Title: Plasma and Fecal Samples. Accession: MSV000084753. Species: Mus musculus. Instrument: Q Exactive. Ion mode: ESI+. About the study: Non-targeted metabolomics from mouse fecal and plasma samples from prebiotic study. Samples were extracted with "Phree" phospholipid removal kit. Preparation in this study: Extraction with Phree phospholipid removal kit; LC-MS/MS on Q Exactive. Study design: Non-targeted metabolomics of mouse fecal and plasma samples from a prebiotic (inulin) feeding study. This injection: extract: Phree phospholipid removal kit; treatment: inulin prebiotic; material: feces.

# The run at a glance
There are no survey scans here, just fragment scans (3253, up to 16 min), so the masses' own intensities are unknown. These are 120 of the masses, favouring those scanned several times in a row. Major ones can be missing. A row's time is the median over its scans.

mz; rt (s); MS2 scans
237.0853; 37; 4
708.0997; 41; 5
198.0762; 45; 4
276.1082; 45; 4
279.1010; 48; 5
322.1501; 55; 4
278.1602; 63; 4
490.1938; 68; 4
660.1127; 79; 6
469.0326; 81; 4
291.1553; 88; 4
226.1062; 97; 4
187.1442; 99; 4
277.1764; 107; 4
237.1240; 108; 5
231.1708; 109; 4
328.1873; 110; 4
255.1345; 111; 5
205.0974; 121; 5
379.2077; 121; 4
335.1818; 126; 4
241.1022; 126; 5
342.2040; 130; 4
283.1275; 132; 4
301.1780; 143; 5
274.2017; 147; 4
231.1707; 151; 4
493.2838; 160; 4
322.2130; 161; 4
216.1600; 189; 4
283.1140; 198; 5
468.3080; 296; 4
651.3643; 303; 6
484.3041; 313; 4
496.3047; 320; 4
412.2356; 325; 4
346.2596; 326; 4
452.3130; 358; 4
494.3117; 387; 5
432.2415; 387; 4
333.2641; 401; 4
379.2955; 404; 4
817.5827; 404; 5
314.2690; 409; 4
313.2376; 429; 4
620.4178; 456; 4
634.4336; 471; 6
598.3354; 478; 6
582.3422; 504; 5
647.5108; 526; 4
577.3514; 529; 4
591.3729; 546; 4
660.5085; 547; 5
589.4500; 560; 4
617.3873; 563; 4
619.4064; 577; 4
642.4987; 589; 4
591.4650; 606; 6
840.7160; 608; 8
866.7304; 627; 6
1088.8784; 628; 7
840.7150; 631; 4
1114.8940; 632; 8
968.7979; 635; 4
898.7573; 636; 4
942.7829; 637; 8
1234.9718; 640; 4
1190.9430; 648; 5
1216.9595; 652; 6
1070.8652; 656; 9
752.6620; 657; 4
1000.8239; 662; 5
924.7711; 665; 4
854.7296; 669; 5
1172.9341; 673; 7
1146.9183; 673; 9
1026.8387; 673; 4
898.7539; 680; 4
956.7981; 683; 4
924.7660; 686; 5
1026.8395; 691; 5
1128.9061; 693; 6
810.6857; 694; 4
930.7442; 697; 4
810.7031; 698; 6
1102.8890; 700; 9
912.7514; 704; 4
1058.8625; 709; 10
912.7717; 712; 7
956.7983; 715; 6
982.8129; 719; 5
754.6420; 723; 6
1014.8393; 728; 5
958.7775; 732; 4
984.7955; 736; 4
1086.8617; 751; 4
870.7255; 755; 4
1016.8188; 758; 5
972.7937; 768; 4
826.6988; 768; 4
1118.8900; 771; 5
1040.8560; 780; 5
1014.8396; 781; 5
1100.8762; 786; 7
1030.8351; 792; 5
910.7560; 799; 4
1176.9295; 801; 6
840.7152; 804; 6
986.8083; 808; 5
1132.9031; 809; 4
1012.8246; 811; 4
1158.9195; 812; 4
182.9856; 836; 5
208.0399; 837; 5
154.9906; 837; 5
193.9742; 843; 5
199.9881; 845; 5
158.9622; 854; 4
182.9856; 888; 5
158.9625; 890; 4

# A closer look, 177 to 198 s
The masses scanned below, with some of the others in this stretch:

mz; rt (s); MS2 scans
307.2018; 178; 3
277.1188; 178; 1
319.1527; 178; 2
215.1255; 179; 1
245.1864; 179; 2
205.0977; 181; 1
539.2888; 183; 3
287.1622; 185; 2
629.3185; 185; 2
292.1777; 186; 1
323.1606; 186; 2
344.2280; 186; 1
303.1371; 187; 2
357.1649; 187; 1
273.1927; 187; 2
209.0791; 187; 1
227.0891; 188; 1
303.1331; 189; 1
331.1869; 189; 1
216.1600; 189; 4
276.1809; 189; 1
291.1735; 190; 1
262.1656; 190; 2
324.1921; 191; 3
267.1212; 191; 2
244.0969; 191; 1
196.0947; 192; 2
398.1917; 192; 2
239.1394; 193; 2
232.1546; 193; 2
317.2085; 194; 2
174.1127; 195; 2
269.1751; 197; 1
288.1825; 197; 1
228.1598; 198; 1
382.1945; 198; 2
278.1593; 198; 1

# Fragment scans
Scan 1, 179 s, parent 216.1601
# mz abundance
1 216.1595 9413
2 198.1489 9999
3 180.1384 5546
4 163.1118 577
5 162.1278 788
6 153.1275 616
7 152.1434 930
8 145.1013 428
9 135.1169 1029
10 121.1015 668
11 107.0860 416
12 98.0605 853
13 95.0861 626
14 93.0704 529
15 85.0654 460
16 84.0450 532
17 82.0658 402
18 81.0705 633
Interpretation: Composition C11H22NO3+; not identified further.
Peak formulas, by exact mass:
  216.1595 C11H22NO3+ (precursor)
  198.1489 C11H20NO2+
  180.1384 C11H18NO+
  163.1118 C11H15O+
  162.1278 C11H16N+
  153.1275 C10H17O+
  152.1434 C10H18N+
  145.1013 C11H13+
  135.1169 C10H15+
  107.0860 C8H11+
  98.0605 C5H8NO+
  95.0861 C7H11+
  93.0704 C7H9+
  85.0654 C5H9O+
  84.0450 C4H6NO+
  82.0658 C5H8N+
  81.0705 C6H9+

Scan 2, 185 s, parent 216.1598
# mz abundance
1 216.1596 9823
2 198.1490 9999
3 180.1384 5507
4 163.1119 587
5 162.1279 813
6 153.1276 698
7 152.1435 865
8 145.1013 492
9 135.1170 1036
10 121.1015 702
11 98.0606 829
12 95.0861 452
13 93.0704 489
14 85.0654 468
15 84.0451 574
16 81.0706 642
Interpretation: Composition C11H22NO3+; not identified further.
Peak formulas, by exact mass:
  216.1596 C11H22NO3+ (precursor)
  198.1490 C11H20NO2+
  180.1384 C11H18NO+
  163.1119 C11H15O+
  162.1279 C11H16N+
  153.1276 C10H17O+
  152.1435 C10H18N+
  145.1013 C11H13+
  135.1170 C10H15+
  98.0606 C5H8NO+
  95.0861 C7H11+
  93.0704 C7H9+
  85.0654 C5H9O+
  84.0451 C4H6NO+
  81.0706 C6H9+

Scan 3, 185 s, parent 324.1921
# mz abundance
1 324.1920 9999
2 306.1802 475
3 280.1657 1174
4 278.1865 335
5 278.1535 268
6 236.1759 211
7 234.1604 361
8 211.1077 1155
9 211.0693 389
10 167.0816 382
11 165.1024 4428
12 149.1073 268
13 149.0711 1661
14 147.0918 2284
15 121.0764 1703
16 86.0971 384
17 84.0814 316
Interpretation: Likely formula C16H25N3O4 ([M+H]+, ion C16H26N3O4+).
Peak formulas, by exact mass:
  324.1920 C16H26N3O4+ (precursor)
  280.1657 C14H22N3O3+
  278.1865 C15H24N3O2+
  236.1759 C13H22N3O+
  234.1604 C13H20N3O+
  211.1077 C10H15N2O3+
  167.0816 C8H11N2O2+
  165.1024 C9H13N2O+
  149.1073 C9H13N2+
  149.0711 C8H9N2O+
  147.0918 C9H11N2+
  121.0764 C7H9N2+
  86.0971 C5H12N+
  84.0814 C5H10N+

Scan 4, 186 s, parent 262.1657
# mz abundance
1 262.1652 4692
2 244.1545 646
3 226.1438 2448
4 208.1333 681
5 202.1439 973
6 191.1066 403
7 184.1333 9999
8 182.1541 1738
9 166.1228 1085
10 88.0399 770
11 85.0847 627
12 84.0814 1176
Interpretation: Composition C12H24NO5+; not identified further.
Peak formulas, by exact mass:
  262.1652 C12H24NO5+ (precursor)
  244.1545 C12H22NO4+
  226.1438 C12H20NO3+
  208.1333 C12H18NO2+
  202.1439 C10H20NO3+
  191.1066 C12H15O2+
  184.1333 C10H18NO2+
  182.1541 C11H20NO+
  166.1228 C10H16NO+
  88.0399 C3H6NO2+
  84.0814 C5H10N+

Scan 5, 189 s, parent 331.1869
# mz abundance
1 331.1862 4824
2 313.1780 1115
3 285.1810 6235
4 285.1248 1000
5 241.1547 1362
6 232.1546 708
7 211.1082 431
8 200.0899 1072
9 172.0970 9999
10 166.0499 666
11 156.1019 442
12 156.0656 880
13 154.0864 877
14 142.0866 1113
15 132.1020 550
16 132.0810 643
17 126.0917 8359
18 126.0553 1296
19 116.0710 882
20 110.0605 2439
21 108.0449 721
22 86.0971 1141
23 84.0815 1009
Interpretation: Best ion formula, uncertain: C15H27N2O6+.
Peak formulas, by exact mass:
  331.1862 C15H27N2O6+ (precursor)
  313.1780 C15H25N2O5+
  285.1810 C14H25N2O4+
  241.1547 C12H21N2O3+
  232.1546 C11H22NO4+
  211.1082 C10H15N2O3+
  172.0970 C8H14NO3+
  166.0499 C8H8NO3+
  156.1019 C8H14NO2+
  156.0656 C7H10NO3+
  154.0864 C8H12NO2+
  142.0866 C7H12NO2+
  132.1020 C6H14NO2+
  132.0810 C9H10N+
  126.0917 C7H12NO+
  126.0553 C6H8NO2+
  116.0710 C5H10NO2+
  110.0605 C6H8NO+
  108.0449 C6H6NO+
  86.0971 C5H12N+
  84.0815 C5H10N+

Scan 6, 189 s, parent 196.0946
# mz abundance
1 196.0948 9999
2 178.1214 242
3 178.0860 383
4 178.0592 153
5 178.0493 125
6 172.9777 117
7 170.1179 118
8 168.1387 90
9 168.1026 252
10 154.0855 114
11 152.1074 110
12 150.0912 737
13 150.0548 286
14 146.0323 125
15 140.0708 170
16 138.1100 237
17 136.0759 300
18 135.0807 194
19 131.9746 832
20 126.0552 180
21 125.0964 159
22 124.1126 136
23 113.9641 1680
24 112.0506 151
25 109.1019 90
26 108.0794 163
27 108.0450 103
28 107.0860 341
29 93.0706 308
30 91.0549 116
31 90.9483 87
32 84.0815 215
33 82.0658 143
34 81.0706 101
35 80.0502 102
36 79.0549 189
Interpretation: Composition C8H15NNaO3+; not identified further. This ion alone may not settle the call.

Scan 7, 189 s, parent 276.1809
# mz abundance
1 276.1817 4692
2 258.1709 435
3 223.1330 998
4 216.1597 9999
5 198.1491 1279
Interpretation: Likely formula C13H25NO5 ([M+H]+, ion C13H26NO5+).
Peak formulas, by exact mass:
  276.1817 C13H26NO5+ (precursor)
  258.1709 C13H24NO4+
  223.1330 C13H19O3+
  216.1597 C11H22NO3+
  198.1491 C11H20NO2+

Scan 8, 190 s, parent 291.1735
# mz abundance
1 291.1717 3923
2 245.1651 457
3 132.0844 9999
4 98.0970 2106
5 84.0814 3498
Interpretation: Level 3: related to the [M+H]+ ion of Met-Leu, CSCCC(N)C(=O)NC(CC(C)C)C(=O)O, with +C2H4 (+28.0313 Da). Likely C13H26N2O3S, observed as [M+H]+. The formula is firmer than the structure.
Peak formulas, by exact mass:
  291.1717 C13H27N2O3S+ (precursor)
  132.0844 C6H14NS+
  98.0970 C6H12N+
  84.0814 C5H10N+

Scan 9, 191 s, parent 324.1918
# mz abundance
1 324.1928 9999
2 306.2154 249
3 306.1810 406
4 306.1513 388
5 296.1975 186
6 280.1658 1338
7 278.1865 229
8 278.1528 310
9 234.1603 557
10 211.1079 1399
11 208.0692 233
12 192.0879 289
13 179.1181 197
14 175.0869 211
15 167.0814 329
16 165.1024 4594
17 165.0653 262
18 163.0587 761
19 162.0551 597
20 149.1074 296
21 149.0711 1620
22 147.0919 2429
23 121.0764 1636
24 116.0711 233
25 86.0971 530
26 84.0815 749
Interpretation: Likely formula C16H25N3O4 ([M+H]+, ion C16H26N3O4+). Class: Carboxylic acids and derivatives.
Peak formulas, by exact mass:
  324.1928 C16H26N3O4+ (precursor)
  306.1810 C16H24N3O3+
  296.1975 C15H26N3O3+
  280.1658 C14H22N3O3+
  278.1865 C15H24N3O2+
  234.1603 C13H20N3O+
  211.1079 C10H15N2O3+
  179.1181 C10H15N2O+
  175.0869 C10H11N2O+
  167.0814 C8H11N2O2+
  165.1024 C9H13N2O+
  165.0653 C8H9N2O2+
  162.0551 C9H8NO2+
  149.1074 C9H13N2+
  149.0711 C8H9N2O+
  147.0919 C9H11N2+
  121.0764 C7H9N2+
  116.0711 C5H10NO2+
  86.0971 C5H12N+
  84.0815 C5H10N+

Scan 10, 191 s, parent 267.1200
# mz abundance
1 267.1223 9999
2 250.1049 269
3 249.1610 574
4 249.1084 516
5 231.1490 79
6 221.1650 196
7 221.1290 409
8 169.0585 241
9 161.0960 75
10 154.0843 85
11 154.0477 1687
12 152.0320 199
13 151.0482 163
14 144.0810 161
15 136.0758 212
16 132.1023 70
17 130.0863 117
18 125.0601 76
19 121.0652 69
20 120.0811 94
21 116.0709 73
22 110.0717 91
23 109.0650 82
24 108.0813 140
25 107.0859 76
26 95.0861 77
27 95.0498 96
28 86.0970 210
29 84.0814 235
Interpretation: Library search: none. No confident formula. Fragments with one fitting formula: 144.0810 C10H10N+, 120.0811 C8H10N+, 95.0498 C6H7O+.

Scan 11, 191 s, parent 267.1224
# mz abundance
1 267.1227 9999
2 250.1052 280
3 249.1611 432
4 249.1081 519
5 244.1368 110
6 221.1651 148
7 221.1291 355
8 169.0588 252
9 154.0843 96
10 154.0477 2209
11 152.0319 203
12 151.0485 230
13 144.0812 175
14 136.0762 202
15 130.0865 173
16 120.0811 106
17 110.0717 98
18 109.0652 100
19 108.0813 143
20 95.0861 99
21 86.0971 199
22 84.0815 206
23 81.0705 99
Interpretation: Best ion formula, uncertain: C14H19O5+. This spectrum alone may not be enough to confirm it.

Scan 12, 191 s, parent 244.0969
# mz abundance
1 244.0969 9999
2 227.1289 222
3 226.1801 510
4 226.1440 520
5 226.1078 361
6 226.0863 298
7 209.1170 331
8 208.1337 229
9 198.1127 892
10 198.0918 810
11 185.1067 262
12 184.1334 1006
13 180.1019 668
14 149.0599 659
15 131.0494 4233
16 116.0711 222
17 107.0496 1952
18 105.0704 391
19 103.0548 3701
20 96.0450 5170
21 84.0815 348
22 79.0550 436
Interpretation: Composition C14H14NO3+; not identified further.
Peak formulas, by exact mass:
  244.0969 C14H14NO3+ (precursor)
  226.0863 C14H12NO2+
  198.0918 C13H12NO+
  149.0599 C9H9O2+
  131.0494 C9H7O+
  107.0496 C7H7O+
  105.0704 C8H9+
  103.0548 C8H7+
  96.0450 C5H6NO+
  79.0550 C6H7+

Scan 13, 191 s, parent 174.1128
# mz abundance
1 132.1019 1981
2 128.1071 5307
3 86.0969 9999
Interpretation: Tentatively N-acetyl-l-leucine, CC(=O)NC(CC(C)C)C(=O)O or a related isomer (C8H15NO3, [M+H]+).
Peak formulas, by exact mass:
  132.1019 C6H14NO2+
  128.1071 C7H14NO+
  86.0969 C5H12N+

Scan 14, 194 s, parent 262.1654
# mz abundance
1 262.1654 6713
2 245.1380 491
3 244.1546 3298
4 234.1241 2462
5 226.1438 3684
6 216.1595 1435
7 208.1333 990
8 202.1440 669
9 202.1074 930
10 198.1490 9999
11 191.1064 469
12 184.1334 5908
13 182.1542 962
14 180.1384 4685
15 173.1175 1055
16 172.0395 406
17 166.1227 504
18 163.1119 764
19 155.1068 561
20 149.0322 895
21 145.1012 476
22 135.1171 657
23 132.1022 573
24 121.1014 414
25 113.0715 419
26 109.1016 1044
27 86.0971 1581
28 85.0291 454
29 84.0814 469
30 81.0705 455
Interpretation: Likely formula C12H23NO5 ([M+H]+, ion C12H24NO5+).
Peak formulas, by exact mass:
  262.1654 C12H24NO5+ (precursor)
  245.1380 C12H21O5+
  244.1546 C12H22NO4+
  226.1438 C12H20NO3+
  216.1595 C11H22NO3+
  208.1333 C12H18NO2+
  202.1440 C10H20NO3+
  202.1074 C9H16NO4+
  198.1490 C11H20NO2+
  191.1064 C12H15O2+
  184.1334 C10H18NO2+
  182.1542 C11H20NO+
  180.1384 C11H18NO+
  173.1175 C9H17O3+
  166.1227 C10H16NO+
  163.1119 C11H15O+
  155.1068 C9H15O2+
  145.1012 C11H13+
  135.1171 C10H15+
  132.1022 C6H14NO2+
  109.1016 C8H13+
  86.0971 C5H12N+
  85.0291 C4H5O2+
  84.0814 C5H10N+
  81.0705 C6H9+

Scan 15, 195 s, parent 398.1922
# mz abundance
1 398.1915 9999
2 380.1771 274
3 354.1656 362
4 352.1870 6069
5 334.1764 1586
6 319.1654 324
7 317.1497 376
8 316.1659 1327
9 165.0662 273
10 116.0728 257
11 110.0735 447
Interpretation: Best ion formula, uncertain: C18H28N3O7+.
Peak formulas, by exact mass:
  398.1915 C18H28N3O7+ (precursor)
  354.1656 C16H24N3O6+
  352.1870 C17H26N3O5+
  334.1764 C17H24N3O4+
  319.1654 C17H23N2O4+
  317.1497 C17H21N2O4+
  316.1659 C17H22N3O3+
  165.0662 C8H9N2O2+

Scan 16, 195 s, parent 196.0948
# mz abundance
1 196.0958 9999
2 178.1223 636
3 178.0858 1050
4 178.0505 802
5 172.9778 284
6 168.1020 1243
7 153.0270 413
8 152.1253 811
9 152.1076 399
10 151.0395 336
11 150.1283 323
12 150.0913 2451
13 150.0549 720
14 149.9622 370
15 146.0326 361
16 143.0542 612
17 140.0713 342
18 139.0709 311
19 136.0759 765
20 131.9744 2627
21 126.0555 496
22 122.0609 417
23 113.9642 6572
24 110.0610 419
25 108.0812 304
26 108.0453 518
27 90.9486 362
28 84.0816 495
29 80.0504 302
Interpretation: Comes out with scan 13, and together they fit one molecule, C8H15NO3, as [M+H]+ there and [M+Na]+ here. So this ion is probably C8H15NNaO3+.

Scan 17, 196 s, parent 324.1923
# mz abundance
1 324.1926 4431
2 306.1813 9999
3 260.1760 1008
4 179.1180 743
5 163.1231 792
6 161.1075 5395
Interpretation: Best ion formula, uncertain: C16H26N3O4+. Class: Carboxylic acids and derivatives. This scan alone may not settle the call.
Peak formulas, by exact mass:
  324.1926 C16H26N3O4+ (precursor)
  306.1813 C16H24N3O3+
  260.1760 C15H22N3O+
  179.1180 C10H15N2O+
  163.1231 C10H15N2+
  161.1075 C10H13N2+

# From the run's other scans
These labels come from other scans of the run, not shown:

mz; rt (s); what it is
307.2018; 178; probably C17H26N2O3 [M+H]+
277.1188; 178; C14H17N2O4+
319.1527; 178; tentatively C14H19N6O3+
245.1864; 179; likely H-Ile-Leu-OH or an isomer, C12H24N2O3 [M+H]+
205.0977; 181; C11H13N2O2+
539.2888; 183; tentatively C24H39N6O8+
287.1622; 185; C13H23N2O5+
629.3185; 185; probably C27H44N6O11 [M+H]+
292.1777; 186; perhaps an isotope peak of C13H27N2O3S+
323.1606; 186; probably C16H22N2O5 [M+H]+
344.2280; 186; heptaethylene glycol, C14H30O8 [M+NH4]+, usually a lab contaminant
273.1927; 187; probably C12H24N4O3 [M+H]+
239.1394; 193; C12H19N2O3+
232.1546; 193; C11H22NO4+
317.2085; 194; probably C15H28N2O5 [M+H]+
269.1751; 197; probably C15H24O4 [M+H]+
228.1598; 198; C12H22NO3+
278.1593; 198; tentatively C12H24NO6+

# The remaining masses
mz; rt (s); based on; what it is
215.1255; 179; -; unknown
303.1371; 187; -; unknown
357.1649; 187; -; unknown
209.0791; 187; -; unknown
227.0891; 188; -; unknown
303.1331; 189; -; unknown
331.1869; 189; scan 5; tentatively C15H27N2O6+
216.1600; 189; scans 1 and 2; C11H22NO3+
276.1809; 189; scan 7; probably C13H25NO5 [M+H]+
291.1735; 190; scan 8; probably C13H26N2O3S [M+H]+
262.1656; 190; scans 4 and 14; probably C12H23NO5 [M+H]+
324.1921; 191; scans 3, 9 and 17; probably C16H25N3O4 [M+H]+
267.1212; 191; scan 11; tentatively C14H19O5+
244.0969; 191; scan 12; C14H14NO3+
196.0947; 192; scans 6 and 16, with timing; probably [M+Na]+ of the molecule that gives 174.1127 (tentatively N-acetyl-l-leucine or an isomer)
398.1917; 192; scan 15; tentatively C18H28N3O7+
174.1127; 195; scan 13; tentatively N-acetyl-l-leucine or an isomer, C8H15NO3 [M+H]+
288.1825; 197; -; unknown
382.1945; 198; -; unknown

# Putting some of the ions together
- At 195 s, 2 masses probably come from one molecule, tentatively N-acetyl-l-leucine or an isomer (C8H15NO3): 174.1127 [M+H]+ and 196.0947 [M+Na]+.